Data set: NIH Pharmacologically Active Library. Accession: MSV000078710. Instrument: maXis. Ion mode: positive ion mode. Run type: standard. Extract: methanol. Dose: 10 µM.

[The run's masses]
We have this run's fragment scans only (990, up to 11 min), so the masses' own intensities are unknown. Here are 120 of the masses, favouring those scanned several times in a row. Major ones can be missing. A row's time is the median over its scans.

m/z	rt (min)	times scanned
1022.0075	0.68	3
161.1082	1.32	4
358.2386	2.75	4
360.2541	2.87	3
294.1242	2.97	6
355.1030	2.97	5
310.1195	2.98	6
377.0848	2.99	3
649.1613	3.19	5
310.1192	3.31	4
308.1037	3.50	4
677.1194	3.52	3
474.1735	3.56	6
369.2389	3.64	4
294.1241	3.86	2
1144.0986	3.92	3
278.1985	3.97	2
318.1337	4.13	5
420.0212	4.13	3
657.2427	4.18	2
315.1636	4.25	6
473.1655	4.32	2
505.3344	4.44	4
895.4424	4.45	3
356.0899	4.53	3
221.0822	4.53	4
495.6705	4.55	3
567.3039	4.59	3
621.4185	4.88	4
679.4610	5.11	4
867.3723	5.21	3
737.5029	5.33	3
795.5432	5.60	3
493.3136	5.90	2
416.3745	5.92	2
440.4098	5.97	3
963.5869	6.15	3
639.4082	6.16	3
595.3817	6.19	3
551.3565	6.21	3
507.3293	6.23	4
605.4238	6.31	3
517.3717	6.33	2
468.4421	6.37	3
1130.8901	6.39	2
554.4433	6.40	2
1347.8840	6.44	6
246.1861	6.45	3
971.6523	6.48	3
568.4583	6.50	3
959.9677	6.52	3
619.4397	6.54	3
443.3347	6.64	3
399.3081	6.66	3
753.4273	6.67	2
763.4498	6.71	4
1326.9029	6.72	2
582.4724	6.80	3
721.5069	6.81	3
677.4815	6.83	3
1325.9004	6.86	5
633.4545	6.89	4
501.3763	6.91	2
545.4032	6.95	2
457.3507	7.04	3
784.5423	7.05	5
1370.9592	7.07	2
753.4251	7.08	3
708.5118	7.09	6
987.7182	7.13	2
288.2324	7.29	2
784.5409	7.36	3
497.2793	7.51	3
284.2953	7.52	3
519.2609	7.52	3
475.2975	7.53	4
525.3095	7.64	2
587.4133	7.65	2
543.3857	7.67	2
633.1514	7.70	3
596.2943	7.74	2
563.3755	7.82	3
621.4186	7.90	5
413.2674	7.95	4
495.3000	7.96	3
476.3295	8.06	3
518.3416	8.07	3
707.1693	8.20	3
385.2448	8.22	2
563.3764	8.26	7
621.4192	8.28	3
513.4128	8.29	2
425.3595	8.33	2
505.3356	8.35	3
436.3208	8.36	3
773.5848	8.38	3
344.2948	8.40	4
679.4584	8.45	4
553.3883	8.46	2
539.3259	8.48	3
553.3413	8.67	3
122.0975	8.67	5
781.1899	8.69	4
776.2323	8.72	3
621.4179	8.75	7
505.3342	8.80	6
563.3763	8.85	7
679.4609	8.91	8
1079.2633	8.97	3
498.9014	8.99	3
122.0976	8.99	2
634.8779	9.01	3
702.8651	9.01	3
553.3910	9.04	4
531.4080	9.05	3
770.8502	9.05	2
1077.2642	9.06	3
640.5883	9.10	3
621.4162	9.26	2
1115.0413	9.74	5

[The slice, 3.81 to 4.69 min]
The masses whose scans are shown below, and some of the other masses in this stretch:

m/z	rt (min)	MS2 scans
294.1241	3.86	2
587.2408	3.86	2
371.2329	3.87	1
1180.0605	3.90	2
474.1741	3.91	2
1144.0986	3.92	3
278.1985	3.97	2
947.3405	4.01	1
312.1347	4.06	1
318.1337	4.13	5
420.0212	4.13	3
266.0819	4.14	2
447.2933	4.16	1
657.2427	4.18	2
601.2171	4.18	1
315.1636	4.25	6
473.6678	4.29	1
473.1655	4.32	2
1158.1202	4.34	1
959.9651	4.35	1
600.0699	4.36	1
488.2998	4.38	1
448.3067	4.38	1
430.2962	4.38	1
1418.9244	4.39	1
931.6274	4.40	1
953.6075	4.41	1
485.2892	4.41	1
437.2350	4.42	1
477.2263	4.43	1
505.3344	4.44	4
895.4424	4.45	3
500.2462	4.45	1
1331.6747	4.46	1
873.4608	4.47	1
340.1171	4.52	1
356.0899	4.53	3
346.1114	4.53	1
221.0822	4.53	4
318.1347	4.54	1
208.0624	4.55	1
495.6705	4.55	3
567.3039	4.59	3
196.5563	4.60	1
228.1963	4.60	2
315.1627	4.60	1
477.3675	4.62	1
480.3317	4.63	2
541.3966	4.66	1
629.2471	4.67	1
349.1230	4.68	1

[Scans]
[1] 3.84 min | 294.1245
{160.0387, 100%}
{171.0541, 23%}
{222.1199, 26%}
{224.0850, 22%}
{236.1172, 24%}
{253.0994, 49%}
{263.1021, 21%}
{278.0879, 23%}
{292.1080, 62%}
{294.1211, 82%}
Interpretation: Ion formula C17H16N3O2+; adduct and structure open.
Peak assignments:
  160.0387 C9H6NO2+
  171.0541 C10H7N2O+
  236.1172 C15H14N3+ (loss of C2H2O2)
  253.0994 C15H13N2O2+ (loss of C2H3N)
  294.1211 C17H16N3O2+ precursor

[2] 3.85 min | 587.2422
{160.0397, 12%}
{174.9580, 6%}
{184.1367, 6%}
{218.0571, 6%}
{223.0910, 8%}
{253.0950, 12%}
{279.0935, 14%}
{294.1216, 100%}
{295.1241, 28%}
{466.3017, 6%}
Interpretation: [2M+H]+ of C17H15N3O2; probably CC1=NN=C(c2ccc(N)cc2)c2cc3c(cc2C1)OCO3 or a near isomer. This ion alone may not settle the call.
Peak assignments:
  160.0397 C9H6NO2+
  223.0910 C8H11N6O2+
  279.0935 C20H11N2+

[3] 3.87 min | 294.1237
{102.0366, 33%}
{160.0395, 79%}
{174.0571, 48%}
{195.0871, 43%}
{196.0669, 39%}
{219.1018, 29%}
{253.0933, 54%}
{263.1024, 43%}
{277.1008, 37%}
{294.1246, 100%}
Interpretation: Elutes with scan 2, and together they fit one molecule, C17H15N3O2, as [2M+H]+ there and [M+H]+ here. The ion is then C17H16N3O2+.

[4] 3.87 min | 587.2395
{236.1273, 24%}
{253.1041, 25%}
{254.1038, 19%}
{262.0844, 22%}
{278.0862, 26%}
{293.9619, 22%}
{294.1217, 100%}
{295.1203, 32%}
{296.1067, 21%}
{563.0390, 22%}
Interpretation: [2M+H]+ of C17H15N3O2; probably CC1=NN=C(c2ccc(N)cc2)c2cc3c(cc2C1)OCO3 or a near isomer. This ion alone may not settle the call.
Peak assignments:
  236.1273 C13H18NO3+
  253.1041 C9H13N6O3+
  254.1038 C13H12N5O+
  278.0862 C11H12N5O4+
  296.1067 C21H14NO+

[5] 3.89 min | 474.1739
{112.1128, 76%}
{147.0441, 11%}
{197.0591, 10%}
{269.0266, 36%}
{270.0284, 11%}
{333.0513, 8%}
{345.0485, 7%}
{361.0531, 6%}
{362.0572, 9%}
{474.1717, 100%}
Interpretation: [M+H]+ of C28H27NO4S; best candidate, uncertain: raloxifene, O=C(c1ccc(OCCN2CCCCC2)cc1)c1c(-c2ccc(O)cc2)sc2cc(O)ccc12. Likely class: Organooxygen compounds.
Chance of each structure for C28H27NO4S [M+H]+:
  raloxifene, O=C(c1ccc(OCCN2CCCCC2)cc1)c1c(-c2ccc(O)cc2)sc2cc(O)ccc12, p=0.58
  CC(COc1ccc(C(=O)c2c(-c3ccc(O)cc3)sc3cc(O)ccc23)cc1)N1CCCC1, p=0.06
  O=C(c1ccc(OCCN2CCCCC2)cc1)c1c(-c2ccc(O)cc2)sc2cccc(O)c12, p=0.04
  something else, p=0.32
Peak assignments:
  112.1128 C7H14N+
  147.0441 C9H7O2+
  197.0591 C13H9O2+
  269.0266 C15H9O3S+
  361.0531 C21H13O4S+
  474.1717 C28H28NO4S+ precursor

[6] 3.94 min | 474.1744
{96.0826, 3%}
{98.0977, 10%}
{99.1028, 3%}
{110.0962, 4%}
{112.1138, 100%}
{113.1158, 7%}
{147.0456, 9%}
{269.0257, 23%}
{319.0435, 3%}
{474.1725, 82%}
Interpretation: Ion formula C28H28NO4S+; adduct and structure open.

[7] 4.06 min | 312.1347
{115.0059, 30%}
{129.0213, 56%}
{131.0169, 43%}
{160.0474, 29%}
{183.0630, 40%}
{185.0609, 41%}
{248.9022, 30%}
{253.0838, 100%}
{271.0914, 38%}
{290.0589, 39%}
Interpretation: [M+H]+ of C12H18ClN7O: 5-(N,N-Hexamethylene)amiloride, N=C(N)NC(=O)c1nc(Cl)c(N2CCCCCC2)nc1N.

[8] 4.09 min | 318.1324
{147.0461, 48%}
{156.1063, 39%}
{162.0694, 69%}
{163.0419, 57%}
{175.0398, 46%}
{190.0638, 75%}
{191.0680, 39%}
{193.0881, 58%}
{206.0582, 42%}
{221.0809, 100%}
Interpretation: [M+H]+ of C17H19NO5; best candidate, uncertain: Piperlongumine, COc1cc(C=CC(=O)N2CCC=CC2=O)cc(OC)c1OC.
Chance of each structure for C17H19NO5 [M+H]+:
  Piperlongumine, COc1cc(C=CC(=O)N2CCC=CC2=O)cc(OC)c1OC, p=0.58
  COc1cc(OC)c(OC)cc1C=CC(=O)N1CCC=CC1=O, p=0.11
  something else, p=0.31
Peak assignments:
  175.0398 C10H7O3+
  190.0638 C14H8N+
  191.0680 C11H11O3+
  206.0582 C14H8NO+
  221.0809 C12H13O4+ (loss of C5H7NO)

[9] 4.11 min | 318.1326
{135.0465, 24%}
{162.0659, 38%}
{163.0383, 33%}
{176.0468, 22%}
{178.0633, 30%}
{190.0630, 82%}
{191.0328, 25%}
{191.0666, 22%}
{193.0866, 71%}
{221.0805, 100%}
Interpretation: [M+H]+ of C17H19NO5, probably Piperlongumine, COc1cc(C=CC(=O)N2CCC=CC2=O)cc(OC)c1OC. Likely class: Cinnamic acids and derivatives.
Chance of each structure for C17H19NO5 [M+H]+:
  Piperlongumine, COc1cc(C=CC(=O)N2CCC=CC2=O)cc(OC)c1OC, p=0.83
  something else, p=0.17
Peak assignments:
  163.0383 C9H7O3+ caffeoyl acylium
  190.0630 C14H8N+
  191.0328 C10H7O4+
  193.0866 C11H13O3+ (*C=Cc1cc(OC)c(OC)c(OC)c1)
  221.0805 C12H13O4+ (*C(=O)C=Cc1cc(OC)c(OC)c(OC)c1)

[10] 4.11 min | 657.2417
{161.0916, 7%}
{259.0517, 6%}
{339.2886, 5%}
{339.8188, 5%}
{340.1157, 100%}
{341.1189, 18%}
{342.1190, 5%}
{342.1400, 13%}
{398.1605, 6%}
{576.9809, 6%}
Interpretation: Elutes with scan 9, and together they fit one molecule, C17H19NO5, as [M+H]+ there and [2M+Na]+ here. [2M+Na]+ of C17H19NO5, probably Piperlongumine, COc1cc(C=CC(=O)N2CCC=CC2=O)cc(OC)c1OC. This ion alone may not settle the call.
Peak assignments:
  342.1400 C12H24NO10+

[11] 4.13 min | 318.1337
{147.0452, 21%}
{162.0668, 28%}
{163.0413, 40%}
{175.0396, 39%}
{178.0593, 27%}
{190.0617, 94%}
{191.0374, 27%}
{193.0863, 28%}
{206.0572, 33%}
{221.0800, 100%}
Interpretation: [M+H]+ of C17H19NO5, probably Piperlongumine, COc1cc(C=CC(=O)N2CCC=CC2=O)cc(OC)c1OC. Likely class: Cinnamic acids and derivatives.
Chance of each structure for C17H19NO5 [M+H]+:
  Piperlongumine, COc1cc(C=CC(=O)N2CCC=CC2=O)cc(OC)c1OC, p=0.82
  something else, p=0.18
Peak assignments:
  147.0452 C9H7O2+ coumaroyl acylium
  175.0396 C10H7O3+
  193.0863 C11H13O3+ (*C=Cc1cc(OC)c(OC)c(OC)c1)
  221.0800 C12H13O4+ (*C(=O)C=Cc1cc(OC)c(OC)c(OC)c1)

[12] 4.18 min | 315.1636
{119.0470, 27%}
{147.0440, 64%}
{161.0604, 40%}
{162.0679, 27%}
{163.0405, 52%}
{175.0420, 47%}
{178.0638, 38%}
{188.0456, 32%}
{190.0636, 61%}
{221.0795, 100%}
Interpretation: Ion formula C19H24ClN2+; adduct and structure open. This scan alone may not settle the call. Much of the strong signal is not assigned to this ion.

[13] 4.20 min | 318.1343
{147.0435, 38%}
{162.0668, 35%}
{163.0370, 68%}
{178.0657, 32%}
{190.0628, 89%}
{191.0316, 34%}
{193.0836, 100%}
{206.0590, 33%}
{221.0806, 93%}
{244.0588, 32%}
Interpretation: [M+H]+ of C17H19NO5; best candidate, uncertain: Piperlongumine, COc1cc(C=CC(=O)N2CCC=CC2=O)cc(OC)c1OC. Likely class: Cinnamic acids and derivatives.
Chance of each structure for C17H19NO5 [M+H]+:
  Piperlongumine, COc1cc(C=CC(=O)N2CCC=CC2=O)cc(OC)c1OC, p=0.58
  COc1cc(OC)c(OC)cc1C=CC(=O)N1CCC=CC1=O, p=0.04
  C=C1CCN(C(=O)C=Cc2cc(OC)c(OC)c(OC)c2)C1=O, p=0.04
  COc1cc(C=CC(=O)N2CC=CCC2=O)cc(OC)c1OC, p=0.03
  something else, p=0.31
Peak assignments:
  147.0435 C9H7O2+
  163.0370 C9H7O3+
  190.0628 C14H8N+
  191.0316 C10H7O4+
  193.0836 C11H13O3+
  206.0590 C14H8NO+
  221.0806 C12H13O4+ (loss of C5H7NO)
  244.0588 C13H10NO4+ (loss of C4H10O)

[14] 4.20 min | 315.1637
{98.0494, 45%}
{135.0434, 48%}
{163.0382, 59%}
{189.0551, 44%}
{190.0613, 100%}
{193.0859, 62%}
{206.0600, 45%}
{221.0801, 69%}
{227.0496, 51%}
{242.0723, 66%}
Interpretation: Ion formula C19H24ClN2+; adduct and structure open. This scan alone may not settle the call. Much of the strong signal is not assigned to this ion.

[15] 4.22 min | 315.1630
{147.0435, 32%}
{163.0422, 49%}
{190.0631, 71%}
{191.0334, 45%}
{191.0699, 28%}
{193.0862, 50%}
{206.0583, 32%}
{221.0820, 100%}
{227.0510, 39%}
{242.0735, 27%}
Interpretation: Ion formula C19H24ClN2+; adduct and structure open. This scan alone may not settle the call. Much of the strong signal is not assigned to this ion.

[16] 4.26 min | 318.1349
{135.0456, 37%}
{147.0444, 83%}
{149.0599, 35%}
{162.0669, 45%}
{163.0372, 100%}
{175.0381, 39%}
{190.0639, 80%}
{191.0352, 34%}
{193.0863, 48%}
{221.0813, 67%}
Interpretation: [M+H]+ of C17H19NO5: Piperlongumine, COc1cc(C=CC(=O)N2CCC=CC2=O)cc(OC)c1OC. Likely class: Cinnamic acids and derivatives.
Chance of each structure for C17H19NO5 [M+H]+:
  Piperlongumine, COc1cc(C=CC(=O)N2CCC=CC2=O)cc(OC)c1OC, p=0.96
  something else, p=0.04
Peak assignments:
  147.0444 C9H7O2+ coumaroyl acylium
  149.0599 C9H9O2+
  163.0372 C9H7O3+ caffeoyl acylium
  175.0381 C10H7O3+
  190.0639 C14H8N+
  191.0352 C10H7O4+
  193.0863 C11H13O3+ (*C=Cc1cc(OC)c(OC)c(OC)c1)
  221.0813 C12H13O4+ (*C(=O)C=Cc1cc(OC)c(OC)c(OC)c1)

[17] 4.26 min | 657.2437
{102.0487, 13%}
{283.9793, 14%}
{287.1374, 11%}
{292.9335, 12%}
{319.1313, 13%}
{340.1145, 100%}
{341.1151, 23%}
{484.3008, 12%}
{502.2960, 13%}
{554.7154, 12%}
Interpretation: Elutes with scan 9, and together they fit one molecule, C17H19NO5, as [M+H]+ there and [2M+Na]+ here. [2M+Na]+ of C17H19NO5, probably Piperlongumine, COc1cc(C=CC(=O)N2CCC=CC2=O)cc(OC)c1OC. Likely class: Cinnamic acids and derivatives. This ion alone may not settle the call.

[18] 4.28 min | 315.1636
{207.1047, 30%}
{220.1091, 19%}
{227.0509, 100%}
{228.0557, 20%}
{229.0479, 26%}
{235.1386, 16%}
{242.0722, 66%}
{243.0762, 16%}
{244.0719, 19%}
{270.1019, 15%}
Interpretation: [M+H]+ of C19H23ClN2; best candidate, uncertain: Clomipramine, CN(C)CCCN1c2ccccc2CCc2ccc(Cl)cc21. Likely class: Benzazepines.
Chance of each structure for C19H23ClN2 [M+H]+:
  Clomipramine, CN(C)CCCN1c2ccccc2CCc2ccc(Cl)cc21, p=0.58
  something else, p=0.42
Peak assignments:
  242.0722 C15H13ClN+ (loss of C4H11N)
  270.1019 C17H17ClN+ (loss of C2H7N)

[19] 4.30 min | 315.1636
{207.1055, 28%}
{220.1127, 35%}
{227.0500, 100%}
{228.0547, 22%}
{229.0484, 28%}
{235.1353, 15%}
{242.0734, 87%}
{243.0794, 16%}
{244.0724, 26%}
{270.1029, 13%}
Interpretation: Likely calcium adduct ion: CaC18H27O2+.

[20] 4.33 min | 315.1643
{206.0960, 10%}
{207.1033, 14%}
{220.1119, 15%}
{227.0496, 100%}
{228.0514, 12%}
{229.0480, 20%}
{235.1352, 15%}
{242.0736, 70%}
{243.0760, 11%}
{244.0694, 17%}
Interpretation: Likely calcium adduct ion: CaC18H27O2+.

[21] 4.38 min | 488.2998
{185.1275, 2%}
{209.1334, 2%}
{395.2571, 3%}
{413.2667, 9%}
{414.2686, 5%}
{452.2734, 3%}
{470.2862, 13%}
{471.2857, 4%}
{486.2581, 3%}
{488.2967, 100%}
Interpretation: [M+Na]+ of C26H43NO6; a weak lead is glycocholic acid, CC(CCC(=O)NCC(=O)O)C1CCC2C3C(O)CC4CC(O)CCC4(C)C3CC(O)C12C or something close to it.
Peak assignments:
  209.1334 C16H17+
  470.2862 C26H41NNaO5+ (loss of H2O)
  488.2967 C26H43NNaO6+ precursor

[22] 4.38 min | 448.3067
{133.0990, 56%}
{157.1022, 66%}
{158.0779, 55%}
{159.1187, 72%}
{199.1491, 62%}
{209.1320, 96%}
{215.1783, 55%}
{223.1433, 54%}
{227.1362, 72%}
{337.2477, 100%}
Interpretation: [M+H-H2O]+ of C26H43NO6; a weak lead is glycocholic acid, CC(CCC(=O)NCC(=O)O)C1CCC2C3C(O)CC4CC(O)CCC4(C)C3CC(O)C12C or something close to it. Likely class: Steroids and steroid derivatives.
Peak assignments:
  133.0990 C10H13+
  157.1022 C12H13+
  199.1491 C15H19+
  209.1320 C16H17+
  215.1783 C16H23+
  337.2477 C24H33O+

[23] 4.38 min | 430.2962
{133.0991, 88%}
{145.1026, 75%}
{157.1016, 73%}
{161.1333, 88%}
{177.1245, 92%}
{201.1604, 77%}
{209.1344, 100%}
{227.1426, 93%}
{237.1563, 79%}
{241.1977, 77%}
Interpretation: Best ion formula, uncertain: C26H40NO4+.

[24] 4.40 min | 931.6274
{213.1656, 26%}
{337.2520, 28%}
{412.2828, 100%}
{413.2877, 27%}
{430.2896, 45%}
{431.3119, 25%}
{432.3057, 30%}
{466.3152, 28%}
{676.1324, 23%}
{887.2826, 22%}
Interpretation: Appears at about the same time as scan 21, and the two masses fit one molecule, C26H43NO6, as [M+Na]+ there and [2M+H]+ here. The ion is then C52H87N2O12+.
Peak assignments:
  213.1656 C16H21+
  337.2520 C24H33O+
  412.2828 C26H38NO3+
  466.3152 C26H44NO6+

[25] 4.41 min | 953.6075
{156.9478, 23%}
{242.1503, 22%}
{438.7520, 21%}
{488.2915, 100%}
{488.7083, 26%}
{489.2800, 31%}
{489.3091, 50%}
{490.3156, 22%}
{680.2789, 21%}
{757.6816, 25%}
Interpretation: Appears at about the same time as scan 21, and together they fit one molecule, C26H43NO6, as [M+Na]+ there and [2M+Na]+ here. That would make the ion C52H86N2NaO12+.

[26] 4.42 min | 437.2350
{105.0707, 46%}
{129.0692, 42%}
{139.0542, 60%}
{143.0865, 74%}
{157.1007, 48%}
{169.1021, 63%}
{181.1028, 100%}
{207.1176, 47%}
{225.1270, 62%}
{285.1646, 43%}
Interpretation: [M+H]+ of C24H33FO6; best candidate, uncertain: flurandrenolide, CC1(C)OC2CC3C4CC(F)C5=CC(=O)CCC5(C)C4C(O)CC3(C)C2(C(=O)CO)O1.
Chance of each structure for C24H33FO6 [M+H]+:
  flurandrenolide, CC1(C)OC2CC3C4CC(F)C5=CC(=O)CCC5(C)C4C(O)CC3(C)C2(C(=O)CO)O1, p=0.68
  CC1(C)OC2CC3C4CC=C5CC(=O)CCC5(C)C4(F)C(O)CC3(C)C2(C(=O)CO)O1, p=0.16
  something else, p=0.16
Peak assignments:
  181.1028 C11H14FO+

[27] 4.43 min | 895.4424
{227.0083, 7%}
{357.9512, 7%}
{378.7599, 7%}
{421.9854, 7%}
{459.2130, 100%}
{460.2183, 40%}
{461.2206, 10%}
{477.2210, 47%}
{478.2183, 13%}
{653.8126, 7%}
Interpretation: Elutes with scan 26, and the two masses fit one molecule, C24H33FO6, as [M+H]+ there and [2M+Na]+ here. [2M+Na]+ of C24H33FO6; best candidate, uncertain: flurandrenolide, CC1(C)OC2CC3C4CC(F)C5=CC(=O)CCC5(C)C4C(O)CC3(C)C2(C(=O)CO)O1. Likely class: Steroids and steroid derivatives. This ion alone may not settle the call.

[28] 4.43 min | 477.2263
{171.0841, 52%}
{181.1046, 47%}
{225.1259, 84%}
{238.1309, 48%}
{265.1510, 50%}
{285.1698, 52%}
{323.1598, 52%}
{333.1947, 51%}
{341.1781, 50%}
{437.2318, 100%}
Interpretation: [M+H]+ of C29H33ClN2O2; a weak lead is Loperamide, CN(C)C(=O)C(CCN1CCC(O)(c2ccc(Cl)cc2)CC1)(c1ccccc1)c1ccccc1 or something close to it. This scan alone may not settle the call.
Chance of each structure for C29H33ClN2O2 [M+H]+:
  Loperamide, CN(C)C(=O)C(CCN1CCC(O)(c2ccc(Cl)cc2)CC1)(c1ccccc1)c1ccccc1, p=0.36
  something else, p=0.64
Peak assignments:
  225.1259 C16H17O+
  285.1698 C15H26ClN2O+
  341.1781 C21H26ClN2+

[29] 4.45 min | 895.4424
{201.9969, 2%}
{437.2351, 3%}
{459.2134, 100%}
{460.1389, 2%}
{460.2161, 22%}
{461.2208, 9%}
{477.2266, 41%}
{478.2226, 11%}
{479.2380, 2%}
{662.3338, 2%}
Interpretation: Appears at about the same time as scan 26, and together they fit one molecule, C24H33FO6, as [M+H]+ there and [2M+Na]+ here. [2M+Na]+ of C24H33FO6; best candidate, uncertain: flurandrenolide, CC1(C)OC2CC3C4CC(F)C5=CC(=O)CCC5(C)C4C(O)CC3(C)C2(C(=O)CO)O1. Likely class: Steroids and steroid derivatives. This ion alone may not settle the call.

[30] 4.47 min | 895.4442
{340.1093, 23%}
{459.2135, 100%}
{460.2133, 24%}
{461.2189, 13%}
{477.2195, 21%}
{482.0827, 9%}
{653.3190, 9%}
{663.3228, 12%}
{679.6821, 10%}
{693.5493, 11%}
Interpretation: Appears at about the same time as scan 26, and the two masses fit one molecule, C24H33FO6, as [M+H]+ there and [2M+Na]+ here. [2M+Na]+ of C24H33FO6; best candidate, uncertain: flurandrenolide, CC1(C)OC2CC3C4CC(F)C5=CC(=O)CCC5(C)C4C(O)CC3(C)C2(C(=O)CO)O1. Likely class: Steroids and steroid derivatives. This ion alone may not settle the call.

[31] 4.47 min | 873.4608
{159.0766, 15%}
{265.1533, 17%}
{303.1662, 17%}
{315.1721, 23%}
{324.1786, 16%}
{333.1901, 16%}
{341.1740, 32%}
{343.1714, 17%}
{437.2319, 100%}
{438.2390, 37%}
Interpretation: Elutes with scan 26, and the two masses fit one molecule, C24H33FO6, as [M+H]+ there and [2M+H]+ here. [2M+H]+ of C24H33FO6; best candidate, uncertain: flurandrenolide, CC1(C)OC2CC3C4CC(F)C5=CC(=O)CCC5(C)C4C(O)CC3(C)C2(C(=O)CO)O1. This ion alone may not settle the call.

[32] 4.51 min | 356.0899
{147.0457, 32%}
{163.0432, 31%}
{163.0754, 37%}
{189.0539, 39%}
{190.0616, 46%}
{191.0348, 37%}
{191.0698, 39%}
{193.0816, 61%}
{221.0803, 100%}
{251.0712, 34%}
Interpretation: [M+K]+ of C17H19NO5; best candidate, uncertain: Piperlongumine, COc1cc(C=CC(=O)N2CCC=CC2=O)cc(OC)c1OC. This scan alone may not settle the call.
Chance of each structure for C17H19NO5 [M+K]+:
  Piperlongumine, COc1cc(C=CC(=O)N2CCC=CC2=O)cc(OC)c1OC, p=0.54
  something else, p=0.46
Peak assignments:
  163.0754 C10H11O2+
  190.0616 C9H13KNO+
  191.0348 C10H7O4+
  191.0698 C11H11O3+
  221.0803 C12H13O4+
  251.0712 C16H11O3+

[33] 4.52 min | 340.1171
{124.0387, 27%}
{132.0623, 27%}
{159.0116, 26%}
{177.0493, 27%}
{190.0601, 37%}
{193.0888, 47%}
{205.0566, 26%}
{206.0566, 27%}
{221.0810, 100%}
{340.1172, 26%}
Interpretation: Elutes with scan 32, and together they fit one molecule, C17H19NO5, as [M+K]+ there and [M+Na]+ here. [M+Na]+ of C17H19NO5, probably Piperlongumine, COc1cc(C=CC(=O)N2CCC=CC2=O)cc(OC)c1OC. Likely class: Cinnamic acids and derivatives. This ion alone may not settle the call.
Peak assignments:
  124.0387 C6H6NO2+ (*C(=O)N1CCC=CC1=O)
  206.0566 C12H9NNaO+
  221.0810 C12H13O4+ (*C(=O)C=Cc1cc(OC)c(OC)c(OC)c1)
  340.1172 C17H19NNaO5+ precursor

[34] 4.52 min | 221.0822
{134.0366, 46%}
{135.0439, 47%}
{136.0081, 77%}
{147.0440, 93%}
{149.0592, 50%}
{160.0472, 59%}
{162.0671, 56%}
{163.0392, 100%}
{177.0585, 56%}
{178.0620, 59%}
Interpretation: Ion formula C12H13O4+; adduct and structure open. Possibly formed in the source.
Peak assignments:
  135.0439 C8H7O2+ (loss of C4H6O2)
  147.0440 C9H7O2+ (loss of C3H6O2)
  149.0592 C9H9O2+ (loss of C3H4O2)
  163.0392 C9H7O3+ (loss of C3H6O)

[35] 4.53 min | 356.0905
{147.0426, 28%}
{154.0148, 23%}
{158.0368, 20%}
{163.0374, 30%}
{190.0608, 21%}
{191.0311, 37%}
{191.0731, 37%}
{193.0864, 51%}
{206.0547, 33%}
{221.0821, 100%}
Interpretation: Elutes with scan 33, and together they fit one molecule, C17H19NO5, as [M+Na]+ there and [M+K]+ here. [M+K]+ of C17H19NO5; best candidate, uncertain: Piperlongumine, COc1cc(C=CC(=O)N2CCC=CC2=O)cc(OC)c1OC. This scan alone may not settle the call.
Chance of each structure for C17H19NO5 [M+K]+:
  Piperlongumine, COc1cc(C=CC(=O)N2CCC=CC2=O)cc(OC)c1OC, p=0.54
  something else, p=0.46
Peak assignments:
  147.0426 C9H7O2+
  154.0148 C6H4NO4+
  158.0368 C8H9KN+
  163.0374 C9H7O3+
  190.0608 C9H13KNO+
  193.0864 C11H13O3+
  221.0821 C12H13O4+

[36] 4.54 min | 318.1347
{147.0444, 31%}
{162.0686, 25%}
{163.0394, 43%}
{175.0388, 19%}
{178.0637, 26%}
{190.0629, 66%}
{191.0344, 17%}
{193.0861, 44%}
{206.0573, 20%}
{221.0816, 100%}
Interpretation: Appears at about the same time as scan 33, and the two masses fit one molecule, C17H19NO5, as [M+Na]+ there and [M+H]+ here. [M+H]+ of C17H19NO5, probably Piperlongumine, COc1cc(C=CC(=O)N2CCC=CC2=O)cc(OC)c1OC. Likely class: Cinnamic acids and derivatives.
Chance of each structure for C17H19NO5 [M+H]+:
  Piperlongumine, COc1cc(C=CC(=O)N2CCC=CC2=O)cc(OC)c1OC, p=0.85
  something else, p=0.15
Peak assignments:
  147.0444 C9H7O2+ coumaroyl acylium
  163.0394 C9H7O3+ caffeoyl acylium
  175.0388 C10H7O3+
  190.0629 C14H8N+
  191.0344 C10H7O4+
  193.0861 C11H13O3+ (*C=Cc1cc(OC)c(OC)c(OC)c1)
  221.0816 C12H13O4+ (*C(=O)C=Cc1cc(OC)c(OC)c(OC)c1)

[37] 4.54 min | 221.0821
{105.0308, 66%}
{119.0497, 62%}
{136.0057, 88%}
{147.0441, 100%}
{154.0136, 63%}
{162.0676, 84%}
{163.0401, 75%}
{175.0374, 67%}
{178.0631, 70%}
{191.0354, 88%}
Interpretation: Ion formula C12H13O4+; adduct and structure open. Possibly formed in the source.
Peak assignments:
  119.0497 C8H7O+
  147.0441 C9H7O2+ (loss of C3H6O2)
  163.0401 C9H7O3+ (loss of C3H6O)
  175.0374 C10H7O3+ (loss of C2H6O)
  191.0354 C10H7O4+ (loss of C2H6)

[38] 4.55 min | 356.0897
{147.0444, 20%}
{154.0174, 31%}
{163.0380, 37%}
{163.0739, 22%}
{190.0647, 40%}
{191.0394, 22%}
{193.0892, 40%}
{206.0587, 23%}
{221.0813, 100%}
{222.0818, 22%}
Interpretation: Elutes with scan 33, and together they fit one molecule, C17H19NO5, as [M+Na]+ there and [M+K]+ here. [M+K]+ of C17H19NO5; best candidate, uncertain: Piperlongumine, COc1cc(C=CC(=O)N2CCC=CC2=O)cc(OC)c1OC.
Chance of each structure for C17H19NO5 [M+K]+:
  Piperlongumine, COc1cc(C=CC(=O)N2CCC=CC2=O)cc(OC)c1OC, p=0.58
  something else, p=0.42
Peak assignments:
  147.0444 C9H7O2+
  163.0380 C9H7O3+
  163.0739 C10H11O2+
  190.0647 C14H8N+
  221.0813 C12H13O4+

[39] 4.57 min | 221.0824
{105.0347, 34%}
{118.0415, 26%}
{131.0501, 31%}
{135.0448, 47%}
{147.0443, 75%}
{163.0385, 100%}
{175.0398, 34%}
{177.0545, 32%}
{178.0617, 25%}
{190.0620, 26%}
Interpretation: Ion formula C12H13O4+; adduct and structure open. Likely class: Cinnamic acids and derivatives. Possibly formed in the source.
Peak assignments:
  105.0347 C7H5O+
  131.0501 C9H7O+ (loss of C3H6O3)
  135.0448 C8H7O2+ (loss of C4H6O2)
  147.0443 C9H7O2+ (loss of C3H6O2)
  163.0385 C9H7O3+ (loss of C3H6O)
  175.0398 C10H7O3+ (loss of C2H6O)
  177.0545 C10H9O3+ (loss of C2H4O)

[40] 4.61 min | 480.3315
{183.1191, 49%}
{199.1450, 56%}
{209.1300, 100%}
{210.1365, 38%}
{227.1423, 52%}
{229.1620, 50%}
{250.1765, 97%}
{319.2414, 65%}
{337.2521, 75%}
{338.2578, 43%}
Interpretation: [M+H]+ of C27H45NO6; a weak lead is Ala-CA, CC(NC(=O)CCC(C)C1CCC2C3C(O)CC4CC(O)CCC4(C)C3CC(O)C12C)C(=O)O or something close to it.
Chance of each structure for C27H45NO6 [M+H]+:
  Ala-CA, CC(NC(=O)CCC(C)C1CCC2C3C(O)CC4CC(O)CCC4(C)C3CC(O)C12C)C(=O)O, p=0.15
  Cholylsarcosine, CC(CCC(=O)N(C)CC(=O)O)C1CCC2C3C(O)CC4CC(O)CCC4(C)C3CC(O)C12C, p=0.08
  CC(CCC(=O)NCCC(=O)O)C1CCC2C3C(O)CC4CC(O)CCC4(C)C3CC(O)C12C, p=0.03
  something else, p=0.74
Peak assignments:
  209.1300 C16H17+
  227.1423 C16H19O+
  319.2414 C24H31+
  337.2521 C24H33O+

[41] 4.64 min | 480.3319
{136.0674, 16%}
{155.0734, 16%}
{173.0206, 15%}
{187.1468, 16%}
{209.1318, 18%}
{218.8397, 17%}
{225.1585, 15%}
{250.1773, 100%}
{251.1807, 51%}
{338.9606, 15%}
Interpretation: [M+H]+ of C27H45NO6; a weak lead is Ala-CA, CC(NC(=O)CCC(C)C1CCC2C3C(O)CC4CC(O)CCC4(C)C3CC(O)C12C)C(=O)O or something close to it. This scan alone may not settle the call.
Chance of each structure for C27H45NO6 [M+H]+:
  Ala-CA, CC(NC(=O)CCC(C)C1CCC2C3C(O)CC4CC(O)CCC4(C)C3CC(O)C12C)C(=O)O, p=0.13
  Cholylsarcosine, CC(CCC(=O)N(C)CC(=O)O)C1CCC2C3C(O)CC4CC(O)CCC4(C)C3CC(O)C12C, p=0.07
  CC(CCC(=O)NCCC(=O)O)C1CCC2C3C(O)CC4CC(O)CCC4(C)C3CC(O)C12C, p=0.03
  something else, p=0.77
Peak assignments:
  187.1468 C14H19+
  209.1318 C16H17+
  251.1807 C19H23+

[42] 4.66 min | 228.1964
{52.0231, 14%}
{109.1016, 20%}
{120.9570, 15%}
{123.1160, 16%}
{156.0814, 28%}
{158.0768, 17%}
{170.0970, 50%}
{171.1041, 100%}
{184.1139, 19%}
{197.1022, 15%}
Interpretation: Best ion formula, uncertain: C13H26NO2+. Much of the strong signal is not assigned to this ion.

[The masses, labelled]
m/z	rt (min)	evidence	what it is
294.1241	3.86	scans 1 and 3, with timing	probably [M+H]+ of the molecule that gives 587.2408 (likely CC1=NN=C(c2ccc(N)cc2)c2cc3c(cc2C1)OCO3 or an isomer)
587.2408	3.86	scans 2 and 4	likely CC1=NN=C(c2ccc(N)cc2)c2cc3c(cc2C1)OCO3 or an isomer, C17H15N3O2 [2M+H]+
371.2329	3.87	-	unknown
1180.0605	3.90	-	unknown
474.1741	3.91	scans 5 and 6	tentatively raloxifene, C28H27NO4S [M+H]+
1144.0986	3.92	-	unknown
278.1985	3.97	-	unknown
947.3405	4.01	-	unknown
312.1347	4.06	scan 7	likely 5-(N,N-Hexamethylene)amiloride, C12H18ClN7O [M+H]+
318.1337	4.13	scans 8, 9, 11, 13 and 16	likely Piperlongumine, C17H19NO5 [M+H]+
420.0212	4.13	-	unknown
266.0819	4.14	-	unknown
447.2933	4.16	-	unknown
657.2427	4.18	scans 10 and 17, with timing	probably [2M+Na]+ of the molecule that gives 318.1337 (likely Piperlongumine)
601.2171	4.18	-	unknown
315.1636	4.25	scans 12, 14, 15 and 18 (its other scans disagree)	tentatively Clomipramine, C19H23ClN2 [M+H]+
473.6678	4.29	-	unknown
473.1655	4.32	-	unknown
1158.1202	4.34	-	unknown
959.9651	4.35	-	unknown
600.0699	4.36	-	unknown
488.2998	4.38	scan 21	tentatively glycocholic acid or an isomer, C26H43NO6 [M+Na]+
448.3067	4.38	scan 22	tentatively glycocholic acid or an isomer, C26H43NO6 [M+H-H2O]+
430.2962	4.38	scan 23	tentatively C26H40NO4+
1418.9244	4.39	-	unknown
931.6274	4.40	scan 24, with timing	probably [2M+H]+ of the molecule that gives 488.2998 (tentatively glycocholic acid or an isomer)
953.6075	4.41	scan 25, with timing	probably [2M+Na]+ of the molecule that gives 488.2998 (tentatively glycocholic acid or an isomer)
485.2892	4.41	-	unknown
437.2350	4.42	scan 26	tentatively flurandrenolide, C24H33FO6 [M+H]+
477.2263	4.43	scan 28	tentatively Loperamide or an isomer, C29H33ClN2O2 [M+H]+
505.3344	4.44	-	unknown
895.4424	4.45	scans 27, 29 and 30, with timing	probably [2M+Na]+ of the molecule that gives 437.2350 (tentatively flurandrenolide)
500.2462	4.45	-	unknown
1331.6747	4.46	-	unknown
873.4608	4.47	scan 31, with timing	probably [2M+H]+ of the molecule that gives 437.2350 (tentatively flurandrenolide)
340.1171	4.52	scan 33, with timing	probably [M+Na]+ of the molecule that gives 318.1347 (likely Piperlongumine)
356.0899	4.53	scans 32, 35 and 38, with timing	probably [M+K]+ of the molecule that gives 318.1347 (likely Piperlongumine)
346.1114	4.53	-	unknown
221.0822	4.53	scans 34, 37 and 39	C12H13O4+
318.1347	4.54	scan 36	likely Piperlongumine, C17H19NO5 [M+H]+
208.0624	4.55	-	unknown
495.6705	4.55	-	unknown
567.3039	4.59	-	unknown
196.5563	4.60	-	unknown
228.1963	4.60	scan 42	tentatively C13H26NO2+ (the spectrum may be mixed)
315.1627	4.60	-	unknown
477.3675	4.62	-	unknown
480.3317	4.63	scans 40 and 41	tentatively Ala-CA or an isomer, C27H45NO6 [M+H]+
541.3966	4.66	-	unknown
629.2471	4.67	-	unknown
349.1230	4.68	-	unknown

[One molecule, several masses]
- At 3.86 min, 2 masses probably come from one molecule, likely CC1=NN=C(c2ccc(N)cc2)c2cc3c(cc2C1)OCO3 or an isomer (C17H15N3O2): 587.2408 [2M+H]+ and 294.1241 [M+H]+.
- At 4.13 min, 2 masses probably come from one molecule, likely Piperlongumine (C17H19NO5): 318.1337 [M+H]+ and 657.2427 [2M+Na]+.
- At 4.38 min, 3 masses probably come from one molecule, tentatively glycocholic acid or an isomer (C26H43NO6): 488.2998 [M+Na]+, 931.6274 [2M+H]+ and 953.6075 [2M+Na]+.
- At 4.42 min, 3 masses probably come from one molecule, tentatively flurandrenolide (C24H33FO6): 437.2350 [M+H]+, 873.4608 [2M+H]+ and 895.4424 [2M+Na]+.
- At 4.54 min, 3 masses probably come from one molecule, likely Piperlongumine (C17H19NO5): 318.1347 [M+H]+, 340.1171 [M+Na]+ and 356.0899 [M+K]+.